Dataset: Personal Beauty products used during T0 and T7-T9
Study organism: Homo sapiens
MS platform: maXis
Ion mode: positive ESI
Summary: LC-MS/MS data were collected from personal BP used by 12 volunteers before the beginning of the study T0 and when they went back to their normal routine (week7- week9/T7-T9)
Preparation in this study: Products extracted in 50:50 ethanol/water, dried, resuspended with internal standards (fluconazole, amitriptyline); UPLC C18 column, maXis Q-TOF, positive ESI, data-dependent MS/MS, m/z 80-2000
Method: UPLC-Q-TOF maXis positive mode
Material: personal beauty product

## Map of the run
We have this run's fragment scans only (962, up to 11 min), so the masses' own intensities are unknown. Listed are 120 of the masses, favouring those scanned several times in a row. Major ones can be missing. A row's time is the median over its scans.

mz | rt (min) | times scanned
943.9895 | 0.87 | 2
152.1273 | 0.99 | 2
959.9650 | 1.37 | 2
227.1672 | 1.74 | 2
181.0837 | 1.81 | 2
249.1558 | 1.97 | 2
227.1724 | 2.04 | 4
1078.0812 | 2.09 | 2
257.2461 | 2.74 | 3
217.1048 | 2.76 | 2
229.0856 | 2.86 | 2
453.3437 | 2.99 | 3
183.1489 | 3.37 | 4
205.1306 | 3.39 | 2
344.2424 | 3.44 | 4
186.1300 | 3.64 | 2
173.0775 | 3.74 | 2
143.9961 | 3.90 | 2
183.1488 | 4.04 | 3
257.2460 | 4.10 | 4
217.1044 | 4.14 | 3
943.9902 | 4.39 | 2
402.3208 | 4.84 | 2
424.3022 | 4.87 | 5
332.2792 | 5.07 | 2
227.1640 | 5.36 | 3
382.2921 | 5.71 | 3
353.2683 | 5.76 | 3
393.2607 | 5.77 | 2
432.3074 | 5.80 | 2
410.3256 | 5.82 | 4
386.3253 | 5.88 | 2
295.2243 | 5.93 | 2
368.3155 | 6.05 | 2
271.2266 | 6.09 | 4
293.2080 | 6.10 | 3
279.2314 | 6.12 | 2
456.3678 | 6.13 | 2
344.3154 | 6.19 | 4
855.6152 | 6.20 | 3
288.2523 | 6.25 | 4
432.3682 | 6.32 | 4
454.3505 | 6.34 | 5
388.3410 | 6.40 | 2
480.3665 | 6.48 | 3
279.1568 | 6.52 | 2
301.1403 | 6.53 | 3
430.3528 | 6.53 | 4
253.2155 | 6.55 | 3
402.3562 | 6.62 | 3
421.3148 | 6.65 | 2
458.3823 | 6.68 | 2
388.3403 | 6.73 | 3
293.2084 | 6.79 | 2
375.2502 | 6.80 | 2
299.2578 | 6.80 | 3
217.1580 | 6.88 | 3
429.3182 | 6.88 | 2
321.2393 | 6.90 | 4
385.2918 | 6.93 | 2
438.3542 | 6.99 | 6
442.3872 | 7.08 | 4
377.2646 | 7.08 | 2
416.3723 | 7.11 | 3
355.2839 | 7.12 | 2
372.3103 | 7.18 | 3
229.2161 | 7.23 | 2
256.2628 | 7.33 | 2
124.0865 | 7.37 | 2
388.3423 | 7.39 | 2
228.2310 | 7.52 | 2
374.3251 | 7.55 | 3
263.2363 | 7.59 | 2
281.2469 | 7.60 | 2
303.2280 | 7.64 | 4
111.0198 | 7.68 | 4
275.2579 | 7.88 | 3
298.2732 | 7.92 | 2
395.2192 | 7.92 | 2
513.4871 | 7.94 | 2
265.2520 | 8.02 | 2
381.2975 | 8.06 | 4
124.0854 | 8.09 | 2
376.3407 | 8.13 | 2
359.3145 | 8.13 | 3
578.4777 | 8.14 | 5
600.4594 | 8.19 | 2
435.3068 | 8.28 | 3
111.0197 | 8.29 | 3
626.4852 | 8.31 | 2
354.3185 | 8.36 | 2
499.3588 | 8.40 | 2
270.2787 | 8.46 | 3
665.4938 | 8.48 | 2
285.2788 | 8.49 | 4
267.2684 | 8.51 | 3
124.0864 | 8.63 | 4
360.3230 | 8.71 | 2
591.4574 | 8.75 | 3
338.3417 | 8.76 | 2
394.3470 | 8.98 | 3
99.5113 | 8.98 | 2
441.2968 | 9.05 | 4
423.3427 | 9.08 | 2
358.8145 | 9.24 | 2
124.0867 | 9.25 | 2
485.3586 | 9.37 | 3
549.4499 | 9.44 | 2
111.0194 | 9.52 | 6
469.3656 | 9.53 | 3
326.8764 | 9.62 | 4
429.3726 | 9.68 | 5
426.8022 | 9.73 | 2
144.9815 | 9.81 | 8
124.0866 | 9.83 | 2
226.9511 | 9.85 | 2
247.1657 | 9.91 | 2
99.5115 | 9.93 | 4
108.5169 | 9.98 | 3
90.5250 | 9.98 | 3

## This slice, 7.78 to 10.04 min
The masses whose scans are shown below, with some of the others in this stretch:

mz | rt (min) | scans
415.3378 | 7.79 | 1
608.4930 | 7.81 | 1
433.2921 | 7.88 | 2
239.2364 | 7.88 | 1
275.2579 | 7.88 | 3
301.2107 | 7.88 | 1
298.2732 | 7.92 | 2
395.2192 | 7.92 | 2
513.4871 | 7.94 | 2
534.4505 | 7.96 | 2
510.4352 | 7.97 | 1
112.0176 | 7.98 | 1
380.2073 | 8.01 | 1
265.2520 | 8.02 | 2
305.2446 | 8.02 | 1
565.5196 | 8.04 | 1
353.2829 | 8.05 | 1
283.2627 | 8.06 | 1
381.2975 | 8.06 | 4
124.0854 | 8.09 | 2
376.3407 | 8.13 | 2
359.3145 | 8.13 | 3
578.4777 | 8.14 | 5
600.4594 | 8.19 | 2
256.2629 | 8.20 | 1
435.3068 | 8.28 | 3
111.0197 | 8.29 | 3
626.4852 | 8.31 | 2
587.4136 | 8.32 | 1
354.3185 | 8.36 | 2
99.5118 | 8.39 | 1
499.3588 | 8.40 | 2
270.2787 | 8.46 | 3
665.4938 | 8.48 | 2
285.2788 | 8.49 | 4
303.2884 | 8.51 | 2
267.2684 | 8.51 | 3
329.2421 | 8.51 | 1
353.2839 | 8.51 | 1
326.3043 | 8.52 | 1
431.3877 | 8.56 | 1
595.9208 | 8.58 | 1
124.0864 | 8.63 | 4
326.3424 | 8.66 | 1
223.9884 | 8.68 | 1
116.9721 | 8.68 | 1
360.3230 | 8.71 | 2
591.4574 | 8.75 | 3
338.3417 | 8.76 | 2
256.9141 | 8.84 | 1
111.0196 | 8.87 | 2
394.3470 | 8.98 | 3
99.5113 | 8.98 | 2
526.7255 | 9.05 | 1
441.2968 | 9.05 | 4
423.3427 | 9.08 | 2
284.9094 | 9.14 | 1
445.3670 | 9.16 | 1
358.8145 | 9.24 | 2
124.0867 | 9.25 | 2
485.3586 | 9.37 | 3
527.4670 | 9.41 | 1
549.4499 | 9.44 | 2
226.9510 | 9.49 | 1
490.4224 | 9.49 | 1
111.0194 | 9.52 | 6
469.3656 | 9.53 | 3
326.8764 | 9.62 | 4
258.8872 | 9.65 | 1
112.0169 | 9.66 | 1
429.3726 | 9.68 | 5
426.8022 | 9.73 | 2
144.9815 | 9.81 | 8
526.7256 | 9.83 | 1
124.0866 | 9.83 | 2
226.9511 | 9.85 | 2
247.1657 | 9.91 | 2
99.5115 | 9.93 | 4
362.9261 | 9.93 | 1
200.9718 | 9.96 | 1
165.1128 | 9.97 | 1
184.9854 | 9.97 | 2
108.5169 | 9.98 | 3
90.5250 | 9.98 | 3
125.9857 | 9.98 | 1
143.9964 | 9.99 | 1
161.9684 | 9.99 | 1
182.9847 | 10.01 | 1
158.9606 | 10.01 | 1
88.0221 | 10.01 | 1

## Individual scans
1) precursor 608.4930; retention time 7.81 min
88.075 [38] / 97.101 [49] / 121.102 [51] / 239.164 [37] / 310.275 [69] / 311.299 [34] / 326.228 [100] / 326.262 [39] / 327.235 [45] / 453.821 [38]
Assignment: Low-mass fragments fit 121.102 C9H13+, 97.101 C7H13+, 88.075 C4H10NO+. No confident formula. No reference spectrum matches.

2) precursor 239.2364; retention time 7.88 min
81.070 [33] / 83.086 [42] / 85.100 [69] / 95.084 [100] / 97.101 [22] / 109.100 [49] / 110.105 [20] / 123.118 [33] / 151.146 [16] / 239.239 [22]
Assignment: Ion formula C16H31O+; adduct and structure open. Class: Fatty Acyls. Possibly formed in the source.
Peak formulas, by exact mass: 81.070 = C6H9+; 83.086 = C6H11+; 85.100 = C6H13+; 95.084 = C7H11+; 97.101 = C7H13+; 109.100 = C8H13+; 123.118 = C9H15+; 239.239 = C16H31O+ (precursor)

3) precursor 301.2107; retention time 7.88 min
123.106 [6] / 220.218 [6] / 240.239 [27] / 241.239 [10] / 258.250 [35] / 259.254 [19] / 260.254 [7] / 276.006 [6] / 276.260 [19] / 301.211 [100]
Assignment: No confident formula. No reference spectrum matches.

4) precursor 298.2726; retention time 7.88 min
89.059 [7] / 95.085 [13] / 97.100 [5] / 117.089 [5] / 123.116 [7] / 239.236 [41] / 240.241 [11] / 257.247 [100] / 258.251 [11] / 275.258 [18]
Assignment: Ion formula C18H36NO2+; adduct and structure open.
Peak formulas, by exact mass: 95.085 = C7H11+; 97.100 = C7H13+; 123.116 = C9H15+; 239.236 = C16H31O+ (loss of C2H5NO); 257.247 = C16H33O2+ (loss of C2H3N)

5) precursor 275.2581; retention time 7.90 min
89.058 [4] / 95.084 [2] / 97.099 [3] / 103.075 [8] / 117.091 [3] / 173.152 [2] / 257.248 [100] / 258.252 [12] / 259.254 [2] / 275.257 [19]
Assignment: Ion formula C16H35O3+; adduct and structure open. Possibly formed in the source.
Peak formulas, by exact mass: 103.075 = C5H11O2+; 257.248 = C16H33O2+ (loss of H2O); 275.257 = C16H35O3+ (precursor)

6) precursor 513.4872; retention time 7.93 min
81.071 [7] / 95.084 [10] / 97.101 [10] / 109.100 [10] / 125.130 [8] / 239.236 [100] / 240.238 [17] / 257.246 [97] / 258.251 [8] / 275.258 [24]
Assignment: Ion formula C32H65O4+; adduct and structure open.
Peak formulas, by exact mass: 81.071 = C6H9+; 97.101 = C7H13+; 109.100 = C8H13+; 239.236 = C16H31O+; 257.246 = C16H33O2+; 275.258 = C16H35O3+

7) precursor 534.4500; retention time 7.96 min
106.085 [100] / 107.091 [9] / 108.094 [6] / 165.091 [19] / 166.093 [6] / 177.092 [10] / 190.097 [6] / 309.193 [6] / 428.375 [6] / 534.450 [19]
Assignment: Low-mass fragments fit 106.085 C4H12NO2+. Candidate ion formulas, none certain: C33H60NO4+, score 0.32. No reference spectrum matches.

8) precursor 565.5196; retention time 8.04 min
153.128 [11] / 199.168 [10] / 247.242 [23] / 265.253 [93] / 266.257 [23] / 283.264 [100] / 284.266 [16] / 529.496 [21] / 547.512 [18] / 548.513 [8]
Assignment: Ion formula C36H69O4+; adduct and structure open. Class: Fatty Acyls.
Peak formulas, by exact mass: 153.128 = C10H17O+; 199.168 = C12H23O2+; 247.242 = C18H31+; 265.253 = C18H33O+; 283.264 = C18H35O2+; 529.496 = C36H65O2+ (loss of 2 H2O); 547.512 = C36H67O3+ (loss of H2O)

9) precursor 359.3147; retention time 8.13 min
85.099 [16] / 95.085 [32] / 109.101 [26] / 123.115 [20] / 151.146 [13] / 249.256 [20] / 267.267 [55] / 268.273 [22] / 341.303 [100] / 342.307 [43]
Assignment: Ion formula C21H43O4+; adduct and structure open. A better scan would help confirm this.
Peak formulas, by exact mass: 95.085 = C7H11+; 109.101 = C8H13+; 249.256 = C18H33+; 267.267 = C18H35O+ (loss of C3H8O3); 341.303 = C21H41O3+ (loss of H2O)

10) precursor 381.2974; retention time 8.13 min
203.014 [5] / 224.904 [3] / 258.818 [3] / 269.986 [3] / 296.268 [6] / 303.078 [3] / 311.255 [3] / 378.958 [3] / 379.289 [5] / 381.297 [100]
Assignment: Ion formula C21H42NaO4+; adduct and structure open. This ion alone may not settle the call.

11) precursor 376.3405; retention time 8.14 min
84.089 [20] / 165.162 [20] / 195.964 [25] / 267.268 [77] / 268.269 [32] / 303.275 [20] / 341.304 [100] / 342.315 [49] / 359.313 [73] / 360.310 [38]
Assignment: Best ion formula, uncertain: C21H46NO4+. This ion alone may not settle the call.
Peak formulas, by exact mass: 267.268 = C18H35O+; 341.304 = C21H41O3+ (loss of H2O + NH3); 359.313 = C21H43O4+ (loss of NH3); 360.310 = C20H42NO4+ (loss of CH4)

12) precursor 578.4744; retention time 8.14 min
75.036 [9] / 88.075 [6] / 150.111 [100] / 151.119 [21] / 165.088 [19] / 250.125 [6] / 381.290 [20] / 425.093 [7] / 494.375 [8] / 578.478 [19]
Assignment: Low-mass fragments fit 150.111 C6H16NO3+, 88.075 C4H10NO+. No confident formula. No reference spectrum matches.

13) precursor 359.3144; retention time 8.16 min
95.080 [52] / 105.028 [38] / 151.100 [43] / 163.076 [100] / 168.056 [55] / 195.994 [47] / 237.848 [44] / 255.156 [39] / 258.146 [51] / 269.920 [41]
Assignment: Ion formula C21H43O4+; adduct and structure open. A better scan would help confirm this. Some main peaks are unassigned, so the spectrum may be mixed.

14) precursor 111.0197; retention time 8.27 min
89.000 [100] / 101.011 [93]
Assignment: Best ion formula, uncertain: C2H8O3P+. A better scan would help confirm this. Some main peaks are unassigned, so the spectrum may be mixed.

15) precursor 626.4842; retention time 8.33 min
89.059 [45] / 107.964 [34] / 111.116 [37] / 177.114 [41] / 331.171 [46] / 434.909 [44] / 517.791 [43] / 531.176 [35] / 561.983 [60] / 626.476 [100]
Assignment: Low-mass fragments fit 111.116 C8H15+, 89.059 C4H9O2+. Possible markers: 89.059 (polyethylene glycol unit). No confident formula. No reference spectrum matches.

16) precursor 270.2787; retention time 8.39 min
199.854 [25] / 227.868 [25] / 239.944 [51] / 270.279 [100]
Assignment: Best ion formula, uncertain: C17H36NO+. A better scan would help confirm this.

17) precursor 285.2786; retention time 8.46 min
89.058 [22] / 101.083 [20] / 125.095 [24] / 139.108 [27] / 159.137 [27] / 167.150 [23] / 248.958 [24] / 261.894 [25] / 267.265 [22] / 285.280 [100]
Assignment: Best ion formula, uncertain: C18H37O2+. Some main peaks are unassigned, so the spectrum may be mixed.

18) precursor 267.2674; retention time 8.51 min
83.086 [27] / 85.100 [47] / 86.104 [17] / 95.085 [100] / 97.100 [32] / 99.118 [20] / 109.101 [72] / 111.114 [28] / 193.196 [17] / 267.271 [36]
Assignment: Ion formula C18H35O+; adduct and structure open.
Peak formulas, by exact mass: 83.086 = C6H11+; 85.100 = C6H13+; 95.085 = C7H11+; 97.100 = C7H13+; 99.118 = C7H15+; 109.101 = C8H13+; 193.196 = C14H25+ (loss of C4H10O); 267.271 = C18H35O+ (precursor)

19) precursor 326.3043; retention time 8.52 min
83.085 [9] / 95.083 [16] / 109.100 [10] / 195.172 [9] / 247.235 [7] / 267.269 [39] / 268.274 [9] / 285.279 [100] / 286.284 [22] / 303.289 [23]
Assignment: Ion formula C20H40NO2+; adduct and structure open.
Peak formulas, by exact mass: 83.085 = C6H11+; 109.100 = C8H13+; 267.269 = C18H35O+ (loss of C2H5NO); 285.279 = C18H37O2+ (loss of C2H3N)

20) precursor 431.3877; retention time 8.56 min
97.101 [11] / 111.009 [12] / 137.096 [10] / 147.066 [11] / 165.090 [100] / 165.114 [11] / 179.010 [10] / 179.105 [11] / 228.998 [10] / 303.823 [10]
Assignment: Low-mass fragments fit 97.101 C7H13+. Candidate ion formulas, none certain: C29H51O2+, score 0.32. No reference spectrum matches.

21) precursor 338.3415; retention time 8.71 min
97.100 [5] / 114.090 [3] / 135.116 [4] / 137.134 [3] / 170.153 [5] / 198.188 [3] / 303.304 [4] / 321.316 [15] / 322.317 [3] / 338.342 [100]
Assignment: C22H44NO+; most likely C22H43NO as [M+H]+. No structure assigned. Class: Fatty Acyls.
Peak formulas, by exact mass: 97.100 = C7H13+; 114.090 = C6H12NO+; 135.116 = C10H15+; 170.153 = C10H20NO+; 303.304 = C22H39+ (loss of H2O + NH3); 321.316 = C22H41O+ (loss of NH3); 338.342 = C22H44NO+ (precursor)

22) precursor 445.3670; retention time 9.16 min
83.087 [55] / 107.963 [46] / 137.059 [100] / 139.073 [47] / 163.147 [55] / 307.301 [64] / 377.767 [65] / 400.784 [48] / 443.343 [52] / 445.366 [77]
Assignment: Best ion formula, uncertain: C29H49O3+. Some main peaks are unassigned, so the spectrum may be mixed.

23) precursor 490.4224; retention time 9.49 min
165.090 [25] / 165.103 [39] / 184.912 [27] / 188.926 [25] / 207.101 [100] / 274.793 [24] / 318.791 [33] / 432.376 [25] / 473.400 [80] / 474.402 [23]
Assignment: Best ion formula, uncertain: C31H56NO3+. A better scan would help confirm this. Some main peaks are unassigned, so the spectrum may be mixed.

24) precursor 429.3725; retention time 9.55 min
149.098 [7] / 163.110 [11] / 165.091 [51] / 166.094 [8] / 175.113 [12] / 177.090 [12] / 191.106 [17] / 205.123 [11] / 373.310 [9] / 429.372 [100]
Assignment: Ion formula C29H49O2+; adduct and structure open.
Peak formulas, by exact mass: 163.110 = C11H15O+; 165.091 = C10H13O2+; 175.113 = C12H15O+; 177.090 = C11H13O2+; 191.106 = C12H15O2+; 205.123 = C13H17O2+; 373.310 = C25H41O2+ (loss of C4H8); 429.372 = C29H49O2+ (precursor)

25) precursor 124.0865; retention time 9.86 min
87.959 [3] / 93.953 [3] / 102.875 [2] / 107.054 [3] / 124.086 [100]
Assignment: Best ion formula, uncertain: C6H10N3+.

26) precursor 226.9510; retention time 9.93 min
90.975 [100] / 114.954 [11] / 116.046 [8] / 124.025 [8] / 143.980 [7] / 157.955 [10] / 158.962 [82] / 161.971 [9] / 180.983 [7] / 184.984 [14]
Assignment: Likely salt cluster ion. A better scan would help confirm this.

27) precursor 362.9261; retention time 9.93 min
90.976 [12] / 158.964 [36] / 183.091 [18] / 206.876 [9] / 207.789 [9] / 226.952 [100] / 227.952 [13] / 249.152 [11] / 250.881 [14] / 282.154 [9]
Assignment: Likely salt cluster ion. A better scan would help confirm this.

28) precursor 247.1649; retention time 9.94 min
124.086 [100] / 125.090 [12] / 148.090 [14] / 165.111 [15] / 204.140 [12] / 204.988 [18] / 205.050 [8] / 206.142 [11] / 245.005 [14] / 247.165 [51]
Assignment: Best ion formula, uncertain: C12H19N6+. A better scan would help confirm this.
Peak formulas, by exact mass: 124.086 = C6H10N3+; 247.165 = C12H19N6+ (precursor)

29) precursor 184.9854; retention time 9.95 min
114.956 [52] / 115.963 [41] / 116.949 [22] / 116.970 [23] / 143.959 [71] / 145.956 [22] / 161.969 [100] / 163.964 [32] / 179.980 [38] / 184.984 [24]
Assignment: Likely inorganic or metal-containing ion.

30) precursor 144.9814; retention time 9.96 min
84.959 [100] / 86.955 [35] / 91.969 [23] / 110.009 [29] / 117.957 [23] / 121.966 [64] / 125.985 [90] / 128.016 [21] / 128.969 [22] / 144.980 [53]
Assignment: Likely inorganic or metal-containing ion. A better scan would help confirm this.

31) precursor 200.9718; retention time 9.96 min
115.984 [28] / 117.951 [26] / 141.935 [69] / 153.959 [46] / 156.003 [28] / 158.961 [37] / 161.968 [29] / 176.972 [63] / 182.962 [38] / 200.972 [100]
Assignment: Neutral losses: C2H2O to 158.961. No confident formula. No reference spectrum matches.

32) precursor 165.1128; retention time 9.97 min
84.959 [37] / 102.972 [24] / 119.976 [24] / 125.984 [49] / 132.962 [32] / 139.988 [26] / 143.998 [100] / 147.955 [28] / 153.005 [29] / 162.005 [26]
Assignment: Best ion formula, uncertain: C8H13N4+. A better scan would help confirm this. Some main peaks are unassigned, so the spectrum may be mixed.

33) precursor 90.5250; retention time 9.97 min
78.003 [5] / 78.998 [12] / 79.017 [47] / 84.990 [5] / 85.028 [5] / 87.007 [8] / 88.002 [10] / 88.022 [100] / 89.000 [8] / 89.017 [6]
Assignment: No confident formula. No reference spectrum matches.

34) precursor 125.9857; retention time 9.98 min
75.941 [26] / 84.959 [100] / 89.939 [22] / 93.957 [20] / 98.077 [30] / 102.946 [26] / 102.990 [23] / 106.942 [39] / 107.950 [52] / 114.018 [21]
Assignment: Likely calcium adduct ion: CaC3H4NO2+. A better scan would help confirm this.

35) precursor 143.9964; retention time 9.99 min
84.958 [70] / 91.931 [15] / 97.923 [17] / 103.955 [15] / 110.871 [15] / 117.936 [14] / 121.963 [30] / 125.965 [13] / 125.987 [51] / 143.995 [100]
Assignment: Likely inorganic or metal-containing ion. A better scan would help confirm this.

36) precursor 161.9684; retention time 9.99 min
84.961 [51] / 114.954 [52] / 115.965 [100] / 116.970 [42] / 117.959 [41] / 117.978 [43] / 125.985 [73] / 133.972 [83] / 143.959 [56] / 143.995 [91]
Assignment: Neutral losses: H2O to 143.959, CO2 to 117.978. No confident formula. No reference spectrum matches.

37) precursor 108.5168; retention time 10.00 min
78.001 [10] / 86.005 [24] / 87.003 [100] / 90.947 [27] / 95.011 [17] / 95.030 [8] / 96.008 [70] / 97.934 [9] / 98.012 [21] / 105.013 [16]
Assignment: No confident formula. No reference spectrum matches.

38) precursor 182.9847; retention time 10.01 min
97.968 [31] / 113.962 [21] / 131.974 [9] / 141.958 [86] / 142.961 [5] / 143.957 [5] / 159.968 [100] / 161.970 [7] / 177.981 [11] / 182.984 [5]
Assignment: Likely inorganic or metal-containing ion.

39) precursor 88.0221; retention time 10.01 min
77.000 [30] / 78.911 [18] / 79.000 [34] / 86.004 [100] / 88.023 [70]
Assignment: Ion formula C3H6NS+; adduct and structure open. A better scan would help confirm this.

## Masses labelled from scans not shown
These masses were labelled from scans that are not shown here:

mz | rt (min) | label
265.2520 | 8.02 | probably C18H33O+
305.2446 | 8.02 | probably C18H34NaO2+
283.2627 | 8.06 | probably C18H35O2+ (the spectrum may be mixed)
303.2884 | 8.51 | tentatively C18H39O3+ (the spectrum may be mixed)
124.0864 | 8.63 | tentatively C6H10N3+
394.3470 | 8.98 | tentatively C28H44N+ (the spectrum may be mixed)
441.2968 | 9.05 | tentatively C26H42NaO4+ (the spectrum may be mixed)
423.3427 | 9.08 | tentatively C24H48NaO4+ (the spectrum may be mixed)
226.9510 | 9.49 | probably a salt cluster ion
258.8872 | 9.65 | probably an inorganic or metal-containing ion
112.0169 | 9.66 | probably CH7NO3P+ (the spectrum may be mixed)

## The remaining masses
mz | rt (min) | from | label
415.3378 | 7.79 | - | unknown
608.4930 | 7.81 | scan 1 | unknown
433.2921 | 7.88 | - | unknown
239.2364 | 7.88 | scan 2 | C16H31O+
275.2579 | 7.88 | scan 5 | C16H35O3+
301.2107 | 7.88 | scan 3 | unknown
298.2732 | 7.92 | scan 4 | C18H36NO2+
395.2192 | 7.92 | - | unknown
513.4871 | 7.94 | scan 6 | C32H65O4+
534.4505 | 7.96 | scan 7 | unknown
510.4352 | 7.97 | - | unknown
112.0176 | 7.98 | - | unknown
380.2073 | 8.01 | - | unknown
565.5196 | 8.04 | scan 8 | C36H69O4+
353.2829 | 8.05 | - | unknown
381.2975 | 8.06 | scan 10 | probably C21H42NaO4+
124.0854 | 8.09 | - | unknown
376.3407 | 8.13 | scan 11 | tentatively C21H46NO4+
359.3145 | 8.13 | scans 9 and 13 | probably C21H43O4+
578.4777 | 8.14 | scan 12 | unknown
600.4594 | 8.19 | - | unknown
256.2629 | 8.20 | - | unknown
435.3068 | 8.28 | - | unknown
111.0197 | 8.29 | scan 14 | tentatively C2H8O3P+ (the spectrum may be mixed)
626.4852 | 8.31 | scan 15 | unknown
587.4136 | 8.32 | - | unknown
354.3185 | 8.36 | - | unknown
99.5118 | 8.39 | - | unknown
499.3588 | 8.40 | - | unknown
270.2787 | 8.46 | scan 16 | tentatively C17H36NO+
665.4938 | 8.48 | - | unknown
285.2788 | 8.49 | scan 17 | tentatively C18H37O2+ (the spectrum may be mixed)
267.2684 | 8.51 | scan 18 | C18H35O+
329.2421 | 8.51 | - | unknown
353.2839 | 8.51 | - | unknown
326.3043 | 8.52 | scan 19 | C20H40NO2+
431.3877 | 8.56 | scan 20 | unknown
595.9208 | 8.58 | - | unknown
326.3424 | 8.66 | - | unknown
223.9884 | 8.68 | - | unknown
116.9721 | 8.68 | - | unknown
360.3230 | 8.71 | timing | probably [M+Na]+ of the molecule that gives 338.3417 (C22H43NO)
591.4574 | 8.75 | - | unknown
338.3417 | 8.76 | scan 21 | probably C22H43NO [M+H]+
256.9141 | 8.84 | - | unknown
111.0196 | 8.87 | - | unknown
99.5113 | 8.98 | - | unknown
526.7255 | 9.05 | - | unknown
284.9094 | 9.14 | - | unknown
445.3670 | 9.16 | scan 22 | tentatively C29H49O3+ (the spectrum may be mixed)
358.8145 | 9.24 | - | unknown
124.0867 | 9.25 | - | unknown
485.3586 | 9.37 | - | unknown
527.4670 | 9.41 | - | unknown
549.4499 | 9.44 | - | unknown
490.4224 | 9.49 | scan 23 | tentatively C31H56NO3+ (the spectrum may be mixed)
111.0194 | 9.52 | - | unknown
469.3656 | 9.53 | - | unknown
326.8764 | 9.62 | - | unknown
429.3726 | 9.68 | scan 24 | C29H49O2+
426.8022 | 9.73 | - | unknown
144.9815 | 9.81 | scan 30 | probably an inorganic or metal-containing ion
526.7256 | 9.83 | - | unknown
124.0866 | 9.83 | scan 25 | tentatively C6H10N3+
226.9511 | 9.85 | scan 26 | probably a salt cluster ion
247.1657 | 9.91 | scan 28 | tentatively C12H19N6+
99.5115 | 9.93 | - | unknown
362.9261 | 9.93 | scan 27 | probably a salt cluster ion
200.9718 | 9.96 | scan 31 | unknown
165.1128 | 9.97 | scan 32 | tentatively C8H13N4+ (the spectrum may be mixed)
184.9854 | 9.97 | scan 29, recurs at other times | probably an inorganic or metal-containing ion (perhaps background, or a peak's tail)
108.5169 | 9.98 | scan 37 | unknown
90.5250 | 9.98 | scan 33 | unknown
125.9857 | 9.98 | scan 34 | probably a calcium adduct ion
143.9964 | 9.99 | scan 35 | probably an inorganic or metal-containing ion
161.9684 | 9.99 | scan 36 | unknown
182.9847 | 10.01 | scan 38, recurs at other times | probably an inorganic or metal-containing ion (perhaps background, or a peak's tail)
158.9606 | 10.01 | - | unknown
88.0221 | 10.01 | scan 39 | probably C3H6NS+

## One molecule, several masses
- At 8.76 min, 2 masses probably come from one molecule, C22H43NO: 338.3417 [M+H]+ and 360.3230 [M+Na]+.